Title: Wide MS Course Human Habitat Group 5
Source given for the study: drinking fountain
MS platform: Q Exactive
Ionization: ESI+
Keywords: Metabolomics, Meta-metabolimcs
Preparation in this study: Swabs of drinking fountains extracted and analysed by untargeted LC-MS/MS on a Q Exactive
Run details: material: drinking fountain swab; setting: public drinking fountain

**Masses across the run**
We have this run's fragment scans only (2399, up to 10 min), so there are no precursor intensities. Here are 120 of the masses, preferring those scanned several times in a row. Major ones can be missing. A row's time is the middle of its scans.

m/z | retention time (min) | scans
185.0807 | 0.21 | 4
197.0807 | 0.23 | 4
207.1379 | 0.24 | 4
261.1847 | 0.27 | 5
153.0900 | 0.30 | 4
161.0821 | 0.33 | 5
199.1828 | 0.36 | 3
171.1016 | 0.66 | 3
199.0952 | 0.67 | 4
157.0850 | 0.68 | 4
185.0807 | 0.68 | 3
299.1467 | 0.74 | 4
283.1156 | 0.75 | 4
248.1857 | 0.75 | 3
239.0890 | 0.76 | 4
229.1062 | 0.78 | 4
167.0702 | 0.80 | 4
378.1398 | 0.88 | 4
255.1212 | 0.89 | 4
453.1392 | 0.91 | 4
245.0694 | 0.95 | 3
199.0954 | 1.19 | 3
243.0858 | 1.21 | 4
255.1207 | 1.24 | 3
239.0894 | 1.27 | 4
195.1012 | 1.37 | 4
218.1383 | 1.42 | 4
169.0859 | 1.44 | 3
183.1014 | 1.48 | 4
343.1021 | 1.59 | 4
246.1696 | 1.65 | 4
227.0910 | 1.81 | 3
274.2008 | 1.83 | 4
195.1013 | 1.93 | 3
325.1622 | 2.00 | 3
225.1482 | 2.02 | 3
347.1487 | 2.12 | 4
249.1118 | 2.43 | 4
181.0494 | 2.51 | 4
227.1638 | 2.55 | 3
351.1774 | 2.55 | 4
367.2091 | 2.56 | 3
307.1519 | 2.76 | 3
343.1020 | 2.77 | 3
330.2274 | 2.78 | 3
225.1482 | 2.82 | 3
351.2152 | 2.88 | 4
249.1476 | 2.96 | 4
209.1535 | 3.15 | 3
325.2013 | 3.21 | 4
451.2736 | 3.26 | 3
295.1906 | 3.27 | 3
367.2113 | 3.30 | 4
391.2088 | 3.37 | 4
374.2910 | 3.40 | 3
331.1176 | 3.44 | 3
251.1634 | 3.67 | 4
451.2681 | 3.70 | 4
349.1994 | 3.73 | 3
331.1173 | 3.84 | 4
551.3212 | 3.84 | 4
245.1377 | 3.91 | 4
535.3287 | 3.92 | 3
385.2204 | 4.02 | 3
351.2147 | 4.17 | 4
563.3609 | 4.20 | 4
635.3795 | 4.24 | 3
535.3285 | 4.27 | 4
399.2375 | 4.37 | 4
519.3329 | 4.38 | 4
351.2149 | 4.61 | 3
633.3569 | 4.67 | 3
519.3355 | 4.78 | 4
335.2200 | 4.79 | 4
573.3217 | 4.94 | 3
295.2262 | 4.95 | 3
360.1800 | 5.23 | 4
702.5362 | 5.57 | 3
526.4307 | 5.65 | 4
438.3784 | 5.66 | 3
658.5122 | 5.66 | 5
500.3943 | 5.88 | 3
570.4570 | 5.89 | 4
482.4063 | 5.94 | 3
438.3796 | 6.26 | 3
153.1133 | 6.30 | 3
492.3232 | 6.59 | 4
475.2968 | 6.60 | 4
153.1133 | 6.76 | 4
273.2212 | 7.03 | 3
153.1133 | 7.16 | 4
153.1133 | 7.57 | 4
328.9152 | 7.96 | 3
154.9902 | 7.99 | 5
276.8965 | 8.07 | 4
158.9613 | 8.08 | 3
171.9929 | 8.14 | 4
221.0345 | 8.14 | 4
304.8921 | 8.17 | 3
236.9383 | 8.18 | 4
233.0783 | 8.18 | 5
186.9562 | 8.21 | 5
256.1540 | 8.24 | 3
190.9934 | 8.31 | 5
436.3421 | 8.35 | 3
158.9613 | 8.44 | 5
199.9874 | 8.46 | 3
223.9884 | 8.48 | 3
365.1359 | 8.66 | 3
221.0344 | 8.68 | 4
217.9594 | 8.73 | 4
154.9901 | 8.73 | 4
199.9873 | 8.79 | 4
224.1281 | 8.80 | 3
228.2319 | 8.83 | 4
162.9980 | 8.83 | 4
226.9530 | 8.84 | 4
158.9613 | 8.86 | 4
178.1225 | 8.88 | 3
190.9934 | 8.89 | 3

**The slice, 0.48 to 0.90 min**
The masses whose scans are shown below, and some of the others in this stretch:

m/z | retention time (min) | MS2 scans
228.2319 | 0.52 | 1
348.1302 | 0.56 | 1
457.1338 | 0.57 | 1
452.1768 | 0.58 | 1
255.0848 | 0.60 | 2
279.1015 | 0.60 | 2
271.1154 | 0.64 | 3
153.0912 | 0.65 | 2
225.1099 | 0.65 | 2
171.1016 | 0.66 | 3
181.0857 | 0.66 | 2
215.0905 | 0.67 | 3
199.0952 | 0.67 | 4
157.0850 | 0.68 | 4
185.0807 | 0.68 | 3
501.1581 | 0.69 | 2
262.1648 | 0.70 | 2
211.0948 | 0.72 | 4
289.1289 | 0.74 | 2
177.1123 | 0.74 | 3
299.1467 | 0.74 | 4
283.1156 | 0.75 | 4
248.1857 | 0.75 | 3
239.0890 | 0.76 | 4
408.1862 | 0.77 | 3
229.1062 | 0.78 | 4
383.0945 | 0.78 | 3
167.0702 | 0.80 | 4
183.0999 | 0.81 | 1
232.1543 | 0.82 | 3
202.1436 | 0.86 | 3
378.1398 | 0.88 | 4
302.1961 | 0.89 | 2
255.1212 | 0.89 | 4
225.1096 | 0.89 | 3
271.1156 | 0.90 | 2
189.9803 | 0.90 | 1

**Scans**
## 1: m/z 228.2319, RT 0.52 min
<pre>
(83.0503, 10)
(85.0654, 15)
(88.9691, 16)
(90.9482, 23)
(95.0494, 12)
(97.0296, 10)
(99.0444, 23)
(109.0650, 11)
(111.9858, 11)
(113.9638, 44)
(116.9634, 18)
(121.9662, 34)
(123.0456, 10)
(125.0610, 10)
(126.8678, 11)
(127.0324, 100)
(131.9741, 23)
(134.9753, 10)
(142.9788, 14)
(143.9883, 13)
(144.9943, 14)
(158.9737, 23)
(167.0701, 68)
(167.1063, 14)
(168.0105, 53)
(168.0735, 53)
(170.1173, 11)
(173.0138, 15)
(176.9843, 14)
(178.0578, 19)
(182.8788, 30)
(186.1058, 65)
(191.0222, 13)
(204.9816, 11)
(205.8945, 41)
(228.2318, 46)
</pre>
The ion is C14H30NO+. This scan alone may not settle the call. Some main peaks are unassigned, so the spectrum may be mixed.

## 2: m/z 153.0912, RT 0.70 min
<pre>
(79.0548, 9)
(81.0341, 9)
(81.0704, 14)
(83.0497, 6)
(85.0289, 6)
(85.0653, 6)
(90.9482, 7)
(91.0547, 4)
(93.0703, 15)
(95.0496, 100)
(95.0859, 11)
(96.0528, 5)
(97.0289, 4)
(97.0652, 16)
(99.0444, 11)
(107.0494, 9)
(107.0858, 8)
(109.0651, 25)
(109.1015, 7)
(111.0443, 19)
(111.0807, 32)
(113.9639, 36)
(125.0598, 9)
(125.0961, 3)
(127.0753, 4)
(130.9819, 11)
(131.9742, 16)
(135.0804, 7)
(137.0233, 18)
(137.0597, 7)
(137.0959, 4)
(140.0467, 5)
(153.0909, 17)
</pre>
Likely formula C9H12O2 ([M+H]+, ion C9H13O2+).
Peaks: m/z 137.0597 C8H9O2+ (loss of CH4) | m/z 127.0753 C7H11O2+ (loss of C2H2) | m/z 125.0598 C7H9O2+ (loss of C2H4) | m/z 111.0807 C7H11O+ (loss of C2H2O) | m/z 111.0443 C6H7O2+ (loss of C3H6) | m/z 109.1015 C8H13+ (loss of CO2) | m/z 109.0651 C7H9O+ (loss of C2H4O) | m/z 107.0858 C8H11+ (loss of CH2O2) | m/z 107.0494 C7H7O+ (loss of C2H6O) | m/z 99.0444 C5H7O2+ (loss of C4H6) | m/z 97.0652 C6H9O+ (loss of C3H4O) | m/z 95.0859 C7H11+ (loss of C2H2O2) | m/z 95.0496 C6H7O+ (loss of C3H6O) | m/z 93.0703 C7H9+ (loss of C2H4O2) | m/z 91.0547 C7H7+ (loss of C2H6O2) | m/z 85.0653 C5H9O+ (loss of C4H4O) | m/z 85.0289 C4H5O2+ (loss of C5H8) | m/z 83.0497 C5H7O+ (loss of C4H6O) | m/z 81.0704 C6H9+ (loss of C3H4O2) | m/z 81.0341 C5H5O+ (loss of C4H8O) | m/z 79.0548 C6H7+ (loss of C3H6O2)

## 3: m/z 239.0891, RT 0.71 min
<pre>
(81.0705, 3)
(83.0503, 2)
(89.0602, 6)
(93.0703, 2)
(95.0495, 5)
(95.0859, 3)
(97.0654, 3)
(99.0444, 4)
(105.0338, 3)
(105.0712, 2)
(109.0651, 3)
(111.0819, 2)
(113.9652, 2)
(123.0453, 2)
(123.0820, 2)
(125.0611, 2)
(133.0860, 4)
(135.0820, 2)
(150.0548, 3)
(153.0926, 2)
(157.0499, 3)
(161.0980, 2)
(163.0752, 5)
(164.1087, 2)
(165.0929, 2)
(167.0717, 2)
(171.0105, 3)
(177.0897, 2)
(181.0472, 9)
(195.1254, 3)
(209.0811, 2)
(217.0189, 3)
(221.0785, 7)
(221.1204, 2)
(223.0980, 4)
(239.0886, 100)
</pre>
Likely formula C10H16O5 ([M+Na]+, ion C10H16NaO5+).

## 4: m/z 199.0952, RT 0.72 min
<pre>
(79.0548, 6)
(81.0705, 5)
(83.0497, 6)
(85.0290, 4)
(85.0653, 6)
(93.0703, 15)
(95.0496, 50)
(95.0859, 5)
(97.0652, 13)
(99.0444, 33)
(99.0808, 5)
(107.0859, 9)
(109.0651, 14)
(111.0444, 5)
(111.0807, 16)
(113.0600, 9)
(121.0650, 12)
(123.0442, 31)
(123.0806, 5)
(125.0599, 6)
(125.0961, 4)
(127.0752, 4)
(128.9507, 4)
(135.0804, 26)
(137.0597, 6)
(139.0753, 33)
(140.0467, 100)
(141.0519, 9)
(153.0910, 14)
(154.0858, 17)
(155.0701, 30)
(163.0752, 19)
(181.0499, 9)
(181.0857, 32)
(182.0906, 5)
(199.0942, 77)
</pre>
Mass differences fit H2O to 181.0857, 2 H2O to 163.0752, C2H4O2 to 139.0753. Low-mass fragments fit 125.0599 C7H9O2+, 123.0442 C7H7O2+, 121.0650 C8H9O+, 113.0600 C6H9O2+, 111.0807 C7H11O+, 111.0444 C6H7O2+, 109.0651 C7H9O+, 107.0859 C8H11+, 99.0808 C6H11O+, 99.0444 C5H7O2+, 97.0652 C6H9O+, 95.0859 C7H11+, 95.0496 C6H7O+, 93.0703 C7H9+, 85.0653 C5H9O+, 83.0497 C5H7O+, 81.0705 C6H9+, 79.0548 C6H7+. No formula scored well. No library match.

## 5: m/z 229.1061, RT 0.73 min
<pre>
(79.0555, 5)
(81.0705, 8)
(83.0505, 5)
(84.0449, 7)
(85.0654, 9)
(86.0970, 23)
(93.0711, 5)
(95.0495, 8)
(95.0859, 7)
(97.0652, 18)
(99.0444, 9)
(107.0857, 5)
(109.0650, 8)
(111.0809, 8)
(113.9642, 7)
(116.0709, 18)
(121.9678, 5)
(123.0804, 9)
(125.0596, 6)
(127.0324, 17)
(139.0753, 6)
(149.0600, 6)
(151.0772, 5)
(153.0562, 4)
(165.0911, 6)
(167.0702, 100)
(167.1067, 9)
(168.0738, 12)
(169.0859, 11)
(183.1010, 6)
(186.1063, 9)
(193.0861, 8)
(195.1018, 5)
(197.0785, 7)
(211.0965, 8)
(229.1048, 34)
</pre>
Mass differences fit C2H4O2 to 169.0859, C5H8O4 to 97.0652. Low-mass fragments fit 111.0809 C7H11O+, 109.0650 C7H9O+, 107.0857 C8H11+, 99.0444 C5H7O2+, 97.0652 C6H9O+, 95.0859 C7H11+, 95.0495 C6H7O+, 86.0970 C5H12N+, 85.0654 C5H9O+, 84.0449 C4H6NO+, 81.0705 C6H9+. Often a marker: 86.0970 (leucine or isoleucine immonium); isomers are possible. No formula scored well. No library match.

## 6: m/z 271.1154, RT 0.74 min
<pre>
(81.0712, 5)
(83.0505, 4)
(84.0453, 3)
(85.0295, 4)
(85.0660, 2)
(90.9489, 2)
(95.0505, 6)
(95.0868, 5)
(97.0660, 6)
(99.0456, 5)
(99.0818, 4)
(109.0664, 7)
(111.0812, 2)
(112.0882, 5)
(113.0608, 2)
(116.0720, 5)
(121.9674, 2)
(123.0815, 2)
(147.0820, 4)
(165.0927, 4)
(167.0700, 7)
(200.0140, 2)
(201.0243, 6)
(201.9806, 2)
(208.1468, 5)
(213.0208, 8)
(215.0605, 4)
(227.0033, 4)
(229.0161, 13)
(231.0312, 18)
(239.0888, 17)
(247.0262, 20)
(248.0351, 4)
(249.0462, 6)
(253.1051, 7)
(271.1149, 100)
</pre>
Mass differences fit H2O to 253.1051, CH4O to 239.0888. Low-mass fragments fit 111.0812 C7H11O+. No formula scored well. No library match.

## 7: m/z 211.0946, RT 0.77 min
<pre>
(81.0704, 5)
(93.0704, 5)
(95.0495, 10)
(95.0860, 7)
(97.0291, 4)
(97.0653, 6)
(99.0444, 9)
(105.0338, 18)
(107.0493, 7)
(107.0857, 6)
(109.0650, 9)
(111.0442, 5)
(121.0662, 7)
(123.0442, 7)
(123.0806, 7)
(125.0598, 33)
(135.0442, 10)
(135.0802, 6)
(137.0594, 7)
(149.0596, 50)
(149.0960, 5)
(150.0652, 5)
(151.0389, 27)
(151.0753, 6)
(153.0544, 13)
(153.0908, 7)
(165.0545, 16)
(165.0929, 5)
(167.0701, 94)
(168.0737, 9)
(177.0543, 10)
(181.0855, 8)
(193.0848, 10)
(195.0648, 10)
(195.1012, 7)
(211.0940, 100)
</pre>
Tentative composition C9H16NaO4+. The call may need more than this one scan.

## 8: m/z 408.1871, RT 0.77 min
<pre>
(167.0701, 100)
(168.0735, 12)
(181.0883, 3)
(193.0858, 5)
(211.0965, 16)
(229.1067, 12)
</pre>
[M+NH4]+ of C17H26O10; a weak lead is COc1cc(CC(O)CO)cc(OC)c1OC1OC(CO)C(O)C(O)C1O or something close to it.
Peaks: m/z 229.1067 C11H17O5+ | m/z 211.0965 C11H15O4+ | m/z 193.0858 C11H13O3+ | m/z 167.0701 C9H11O3+

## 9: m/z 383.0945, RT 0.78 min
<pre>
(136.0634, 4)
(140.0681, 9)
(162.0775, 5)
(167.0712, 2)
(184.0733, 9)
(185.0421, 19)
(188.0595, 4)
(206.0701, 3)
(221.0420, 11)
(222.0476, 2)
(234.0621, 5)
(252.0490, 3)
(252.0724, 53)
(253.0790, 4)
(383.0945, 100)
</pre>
Tentative composition C15H20NaO10+.

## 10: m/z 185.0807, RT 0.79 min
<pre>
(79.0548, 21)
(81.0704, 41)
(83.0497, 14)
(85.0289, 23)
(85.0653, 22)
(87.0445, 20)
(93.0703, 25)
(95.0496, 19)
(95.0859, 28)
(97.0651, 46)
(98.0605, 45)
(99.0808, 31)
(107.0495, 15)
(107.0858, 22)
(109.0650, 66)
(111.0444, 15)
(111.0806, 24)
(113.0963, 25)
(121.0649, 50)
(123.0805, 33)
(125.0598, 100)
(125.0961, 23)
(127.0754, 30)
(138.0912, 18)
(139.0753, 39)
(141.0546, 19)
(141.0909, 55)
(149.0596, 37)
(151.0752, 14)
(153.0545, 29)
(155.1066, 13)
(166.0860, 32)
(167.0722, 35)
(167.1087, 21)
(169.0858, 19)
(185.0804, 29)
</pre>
Likely formula C9H12O4 ([M+H]+, ion C9H13O4+).
Possible structures for C9H12O4 [M+H]+ (probability): Vanylglycol, COc1cc(C(O)CO)ccc1O 15% | something else 85%
Peaks: m/z 185.0804 C9H13O4+ precursor | m/z 153.0545 C8H9O3+ (loss of CH4O) | m/z 149.0596 C9H9O2+ (loss of 2 H2O) | m/z 141.0909 C8H13O2+ (loss of CO2) | m/z 141.0546 C7H9O3+ (loss of C2H4O) | m/z 139.0753 C8H11O2+ (loss of CH2O2) | m/z 127.0754 C7H11O2+ (loss of C2H2O2) | m/z 125.0598 C7H9O2+ (loss of C2H4O2) | m/z 121.0649 C8H9O+ (loss of CH2O2 + H2O) | m/z 113.0963 C7H13O+ (loss of C2O3) | m/z 111.0806 C7H11O+ (loss of C2H2O3) | m/z 111.0444 C6H7O2+ (loss of C3H6O2) | m/z 109.0650 C7H9O+ (loss of C2H4O3) | m/z 107.0858 C8H11+ (loss of CH2O4) | m/z 107.0495 C7H7O+ (loss of C2H6O3) | m/z 99.0808 C6H11O+ (loss of C3H2O3) | m/z 97.0651 C6H9O+ (loss of C3H4O3) | m/z 95.0859 C7H11+ (loss of C2H2O4) | m/z 95.0496 C6H7O+ (loss of C3H6O3) | m/z 93.0703 C7H9+ (loss of C2H4O4) | m/z 87.0445 C4H7O2+ (loss of C5H6O2) | m/z 85.0653 C5H9O+ | m/z 85.0289 C4H5O2+ | m/z 83.0497 C5H7O+ | m/z 81.0704 C6H9+ | m/z 79.0548 C6H7+

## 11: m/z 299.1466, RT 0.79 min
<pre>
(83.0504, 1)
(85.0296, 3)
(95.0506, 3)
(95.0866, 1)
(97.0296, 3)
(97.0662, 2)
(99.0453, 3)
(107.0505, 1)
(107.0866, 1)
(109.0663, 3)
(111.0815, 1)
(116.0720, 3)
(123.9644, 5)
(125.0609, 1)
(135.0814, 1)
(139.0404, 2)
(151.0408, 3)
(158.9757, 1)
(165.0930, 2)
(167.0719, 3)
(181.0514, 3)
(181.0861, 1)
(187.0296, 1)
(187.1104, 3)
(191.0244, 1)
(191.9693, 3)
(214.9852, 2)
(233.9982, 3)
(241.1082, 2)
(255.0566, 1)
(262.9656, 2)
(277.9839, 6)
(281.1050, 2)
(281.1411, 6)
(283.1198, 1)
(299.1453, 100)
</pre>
Tentative composition C13H24NaO6+. Possibly formed in the source.

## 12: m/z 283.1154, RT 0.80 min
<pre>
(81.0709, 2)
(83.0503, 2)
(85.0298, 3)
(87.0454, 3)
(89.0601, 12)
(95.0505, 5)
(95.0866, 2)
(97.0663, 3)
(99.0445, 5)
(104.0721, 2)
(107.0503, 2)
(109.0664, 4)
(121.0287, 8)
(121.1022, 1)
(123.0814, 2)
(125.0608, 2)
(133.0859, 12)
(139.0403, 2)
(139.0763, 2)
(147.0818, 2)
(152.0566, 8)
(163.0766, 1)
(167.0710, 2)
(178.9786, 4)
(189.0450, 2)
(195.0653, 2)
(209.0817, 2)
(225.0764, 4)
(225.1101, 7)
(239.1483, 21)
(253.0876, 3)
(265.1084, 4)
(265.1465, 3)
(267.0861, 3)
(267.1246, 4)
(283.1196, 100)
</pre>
Low-mass fragments fit 99.0445 C5H7O2+, 89.0601 C4H9O2+. Often a marker: 89.0601 (polyethylene glycol unit); isomers are possible. No formula scored well. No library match.

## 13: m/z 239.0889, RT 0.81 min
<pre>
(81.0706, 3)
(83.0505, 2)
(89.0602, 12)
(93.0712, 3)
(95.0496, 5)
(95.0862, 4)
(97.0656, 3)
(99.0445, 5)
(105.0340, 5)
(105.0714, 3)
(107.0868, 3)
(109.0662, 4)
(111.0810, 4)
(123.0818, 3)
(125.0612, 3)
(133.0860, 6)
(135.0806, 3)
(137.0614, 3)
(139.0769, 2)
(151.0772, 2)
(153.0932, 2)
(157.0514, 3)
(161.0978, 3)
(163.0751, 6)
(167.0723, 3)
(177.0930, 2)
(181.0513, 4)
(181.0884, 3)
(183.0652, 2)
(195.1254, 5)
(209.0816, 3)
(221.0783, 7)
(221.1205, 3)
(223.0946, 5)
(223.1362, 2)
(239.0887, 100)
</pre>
The ion is C10H16NaO5+. This scan alone may not settle the call.

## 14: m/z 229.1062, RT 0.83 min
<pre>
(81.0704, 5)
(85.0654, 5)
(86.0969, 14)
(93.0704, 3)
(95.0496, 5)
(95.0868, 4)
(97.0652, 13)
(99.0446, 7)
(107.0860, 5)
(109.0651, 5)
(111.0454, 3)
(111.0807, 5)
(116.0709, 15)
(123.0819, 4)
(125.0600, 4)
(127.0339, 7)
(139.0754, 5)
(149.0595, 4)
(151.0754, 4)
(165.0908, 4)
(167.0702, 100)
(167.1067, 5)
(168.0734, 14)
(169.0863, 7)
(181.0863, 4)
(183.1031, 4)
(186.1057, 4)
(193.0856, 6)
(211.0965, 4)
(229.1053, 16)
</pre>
Mass differences fit C5H8O4 to 97.0652. Low-mass fragments fit 99.0446 C5H7O2+, 97.0652 C6H9O+, 86.0969 C5H12N+, 85.0654 C5H9O+. No formula scored well. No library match.

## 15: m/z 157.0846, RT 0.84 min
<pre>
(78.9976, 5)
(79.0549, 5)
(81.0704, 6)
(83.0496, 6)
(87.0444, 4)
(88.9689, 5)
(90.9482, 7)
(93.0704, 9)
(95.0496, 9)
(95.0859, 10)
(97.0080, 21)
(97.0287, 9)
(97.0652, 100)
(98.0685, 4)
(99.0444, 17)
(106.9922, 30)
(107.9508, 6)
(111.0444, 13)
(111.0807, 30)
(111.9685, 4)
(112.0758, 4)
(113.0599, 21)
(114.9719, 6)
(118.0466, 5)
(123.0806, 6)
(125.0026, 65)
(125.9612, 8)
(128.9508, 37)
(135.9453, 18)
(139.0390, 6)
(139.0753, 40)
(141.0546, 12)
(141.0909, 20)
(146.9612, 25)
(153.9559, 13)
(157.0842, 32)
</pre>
Mass differences fit H2O to 139.0753. Low-mass fragments fit 113.0599 C6H9O2+, 111.0807 C7H11O+, 111.0444 C6H7O2+, 99.0444 C5H7O2+, 97.0652 C6H9O+, 97.0287 C5H5O2+, 95.0859 C7H11+, 95.0496 C6H7O+, 93.0704 C7H9+, 83.0496 C5H7O+, 81.0704 C6H9+. No formula scored well. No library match.

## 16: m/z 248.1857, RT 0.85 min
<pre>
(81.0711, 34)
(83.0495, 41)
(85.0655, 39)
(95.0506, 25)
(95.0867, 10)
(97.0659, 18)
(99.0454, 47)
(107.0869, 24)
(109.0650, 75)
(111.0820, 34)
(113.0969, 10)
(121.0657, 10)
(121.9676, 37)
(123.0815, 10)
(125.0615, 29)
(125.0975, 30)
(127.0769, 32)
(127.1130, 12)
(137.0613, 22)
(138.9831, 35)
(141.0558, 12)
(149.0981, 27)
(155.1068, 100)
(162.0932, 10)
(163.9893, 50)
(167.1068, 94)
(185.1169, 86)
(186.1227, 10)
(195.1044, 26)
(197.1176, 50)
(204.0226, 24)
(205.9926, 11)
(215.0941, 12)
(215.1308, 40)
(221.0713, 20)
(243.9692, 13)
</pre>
Likely formula C12H22O4 ([M+NH4]+, ion C12H26NO4+).

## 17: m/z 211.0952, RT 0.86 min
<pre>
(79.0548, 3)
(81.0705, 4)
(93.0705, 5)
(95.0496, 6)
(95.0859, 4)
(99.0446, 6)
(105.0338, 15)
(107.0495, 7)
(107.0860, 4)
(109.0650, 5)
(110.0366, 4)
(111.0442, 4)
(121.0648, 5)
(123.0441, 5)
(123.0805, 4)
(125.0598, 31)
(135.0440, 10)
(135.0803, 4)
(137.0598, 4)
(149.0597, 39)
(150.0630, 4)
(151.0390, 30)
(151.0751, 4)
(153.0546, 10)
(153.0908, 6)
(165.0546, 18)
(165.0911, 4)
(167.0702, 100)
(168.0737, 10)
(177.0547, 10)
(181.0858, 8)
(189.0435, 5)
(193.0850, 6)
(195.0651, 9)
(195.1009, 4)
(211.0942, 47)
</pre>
Tentative composition C11H15O4+. This scan alone may not settle the call.
Peaks: m/z 211.0942 C11H15O4+ precursor | m/z 195.0651 C10H11O4+ (loss of CH4) | m/z 193.0850 C11H13O3+ (loss of H2O) | m/z 181.0858 C10H13O3+ (loss of CH2O) | m/z 177.0547 C10H9O3+ | m/z 167.0702 C9H11O3+ (loss of C2H4O) | m/z 165.0546 C9H9O3+ (loss of C2H6O) | m/z 153.0546 C8H9O3+ (loss of C3H6O) | m/z 151.0751 C9H11O2+ (loss of C2H4O2) | m/z 151.0390 C8H7O3+ (loss of C3H8O) | m/z 149.0597 C9H9O2+ (loss of C2H6O2) | m/z 135.0440 C8H7O2+ (loss of C3H8O2) | m/z 125.0598 C7H9O2+ (loss of C4H6O2) | m/z 123.0441 C7H7O2+ (loss of C4H8O2) | m/z 121.0648 C8H9O+ (loss of C3H6O3) | m/z 109.0650 C7H9O+ | m/z 107.0495 C7H7O+ | m/z 105.0338 C7H5O+ | m/z 99.0446 C5H7O2+ | m/z 95.0496 C6H7O+ | m/z 93.0705 C7H9+

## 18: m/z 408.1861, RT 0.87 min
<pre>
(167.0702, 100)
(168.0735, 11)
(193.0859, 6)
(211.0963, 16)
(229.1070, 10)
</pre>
[M+NH4]+ of C17H26O10; a weak lead is COc1cc(CC(O)CO)cc(OC)c1OC1OC(CO)C(O)C(O)C1O or something close to it.
Peaks: m/z 229.1070 C11H17O5+ | m/z 211.0963 C11H15O4+ | m/z 193.0859 C11H13O3+ | m/z 167.0702 C9H11O3+

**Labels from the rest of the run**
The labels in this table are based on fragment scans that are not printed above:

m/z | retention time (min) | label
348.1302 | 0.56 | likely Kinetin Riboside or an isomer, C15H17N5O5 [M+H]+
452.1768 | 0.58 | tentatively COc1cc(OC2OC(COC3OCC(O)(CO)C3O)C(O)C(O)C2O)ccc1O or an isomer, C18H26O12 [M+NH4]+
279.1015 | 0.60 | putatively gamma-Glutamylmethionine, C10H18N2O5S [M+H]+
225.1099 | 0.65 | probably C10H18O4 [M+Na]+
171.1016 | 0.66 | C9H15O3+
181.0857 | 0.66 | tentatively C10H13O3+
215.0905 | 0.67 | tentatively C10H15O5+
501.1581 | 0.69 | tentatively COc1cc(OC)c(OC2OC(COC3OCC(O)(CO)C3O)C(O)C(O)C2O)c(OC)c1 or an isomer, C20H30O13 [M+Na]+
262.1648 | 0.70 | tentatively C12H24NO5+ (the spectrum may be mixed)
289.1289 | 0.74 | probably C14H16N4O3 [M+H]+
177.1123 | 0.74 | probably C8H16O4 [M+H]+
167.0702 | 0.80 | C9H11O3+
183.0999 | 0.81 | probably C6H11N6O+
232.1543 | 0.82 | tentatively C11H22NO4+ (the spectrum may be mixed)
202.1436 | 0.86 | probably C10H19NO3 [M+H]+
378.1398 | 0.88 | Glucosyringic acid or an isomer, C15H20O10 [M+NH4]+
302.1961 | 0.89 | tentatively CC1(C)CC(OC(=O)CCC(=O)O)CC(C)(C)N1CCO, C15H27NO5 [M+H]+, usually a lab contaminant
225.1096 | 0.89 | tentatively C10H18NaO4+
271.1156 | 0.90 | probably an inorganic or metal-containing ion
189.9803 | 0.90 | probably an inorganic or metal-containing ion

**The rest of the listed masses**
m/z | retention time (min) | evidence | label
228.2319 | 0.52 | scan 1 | probably C14H30NO+ (the spectrum may be mixed)
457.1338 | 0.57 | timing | probably [M+Na]+ of the molecule that gives 452.1768 (C18H26O12)
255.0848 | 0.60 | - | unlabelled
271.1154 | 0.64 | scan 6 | unlabelled
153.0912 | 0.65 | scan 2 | probably C9H12O2 [M+H]+
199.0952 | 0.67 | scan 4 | unlabelled
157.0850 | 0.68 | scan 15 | unlabelled
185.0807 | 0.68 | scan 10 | probably C9H12O4 [M+H]+
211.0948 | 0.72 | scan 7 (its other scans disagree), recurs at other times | tentatively C9H16NaO4+ (perhaps background, or a peak's tail)
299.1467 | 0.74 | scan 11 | tentatively C13H24NaO6+
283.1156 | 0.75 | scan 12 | unlabelled
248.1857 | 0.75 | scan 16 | probably C12H22O4 [M+NH4]+
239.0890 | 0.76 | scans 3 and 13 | probably C10H16O5 [M+Na]+
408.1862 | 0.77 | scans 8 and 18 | tentatively COc1cc(CC(O)CO)cc(OC)c1OC1OC(CO)C(O)C(O)C1O or an isomer, C17H26O10 [M+NH4]+
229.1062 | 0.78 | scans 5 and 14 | unlabelled
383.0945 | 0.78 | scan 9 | tentatively C15H20NaO10+
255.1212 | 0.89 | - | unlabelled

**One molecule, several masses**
- At 0.58 min, 2 masses probably come from one molecule, tentatively COc1cc(OC2OC(COC3OCC(O)(CO)C3O)C(O)C(O)C2O)ccc1O or an isomer (C18H26O12): 452.1768 [M+NH4]+ and 457.1338 [M+Na]+.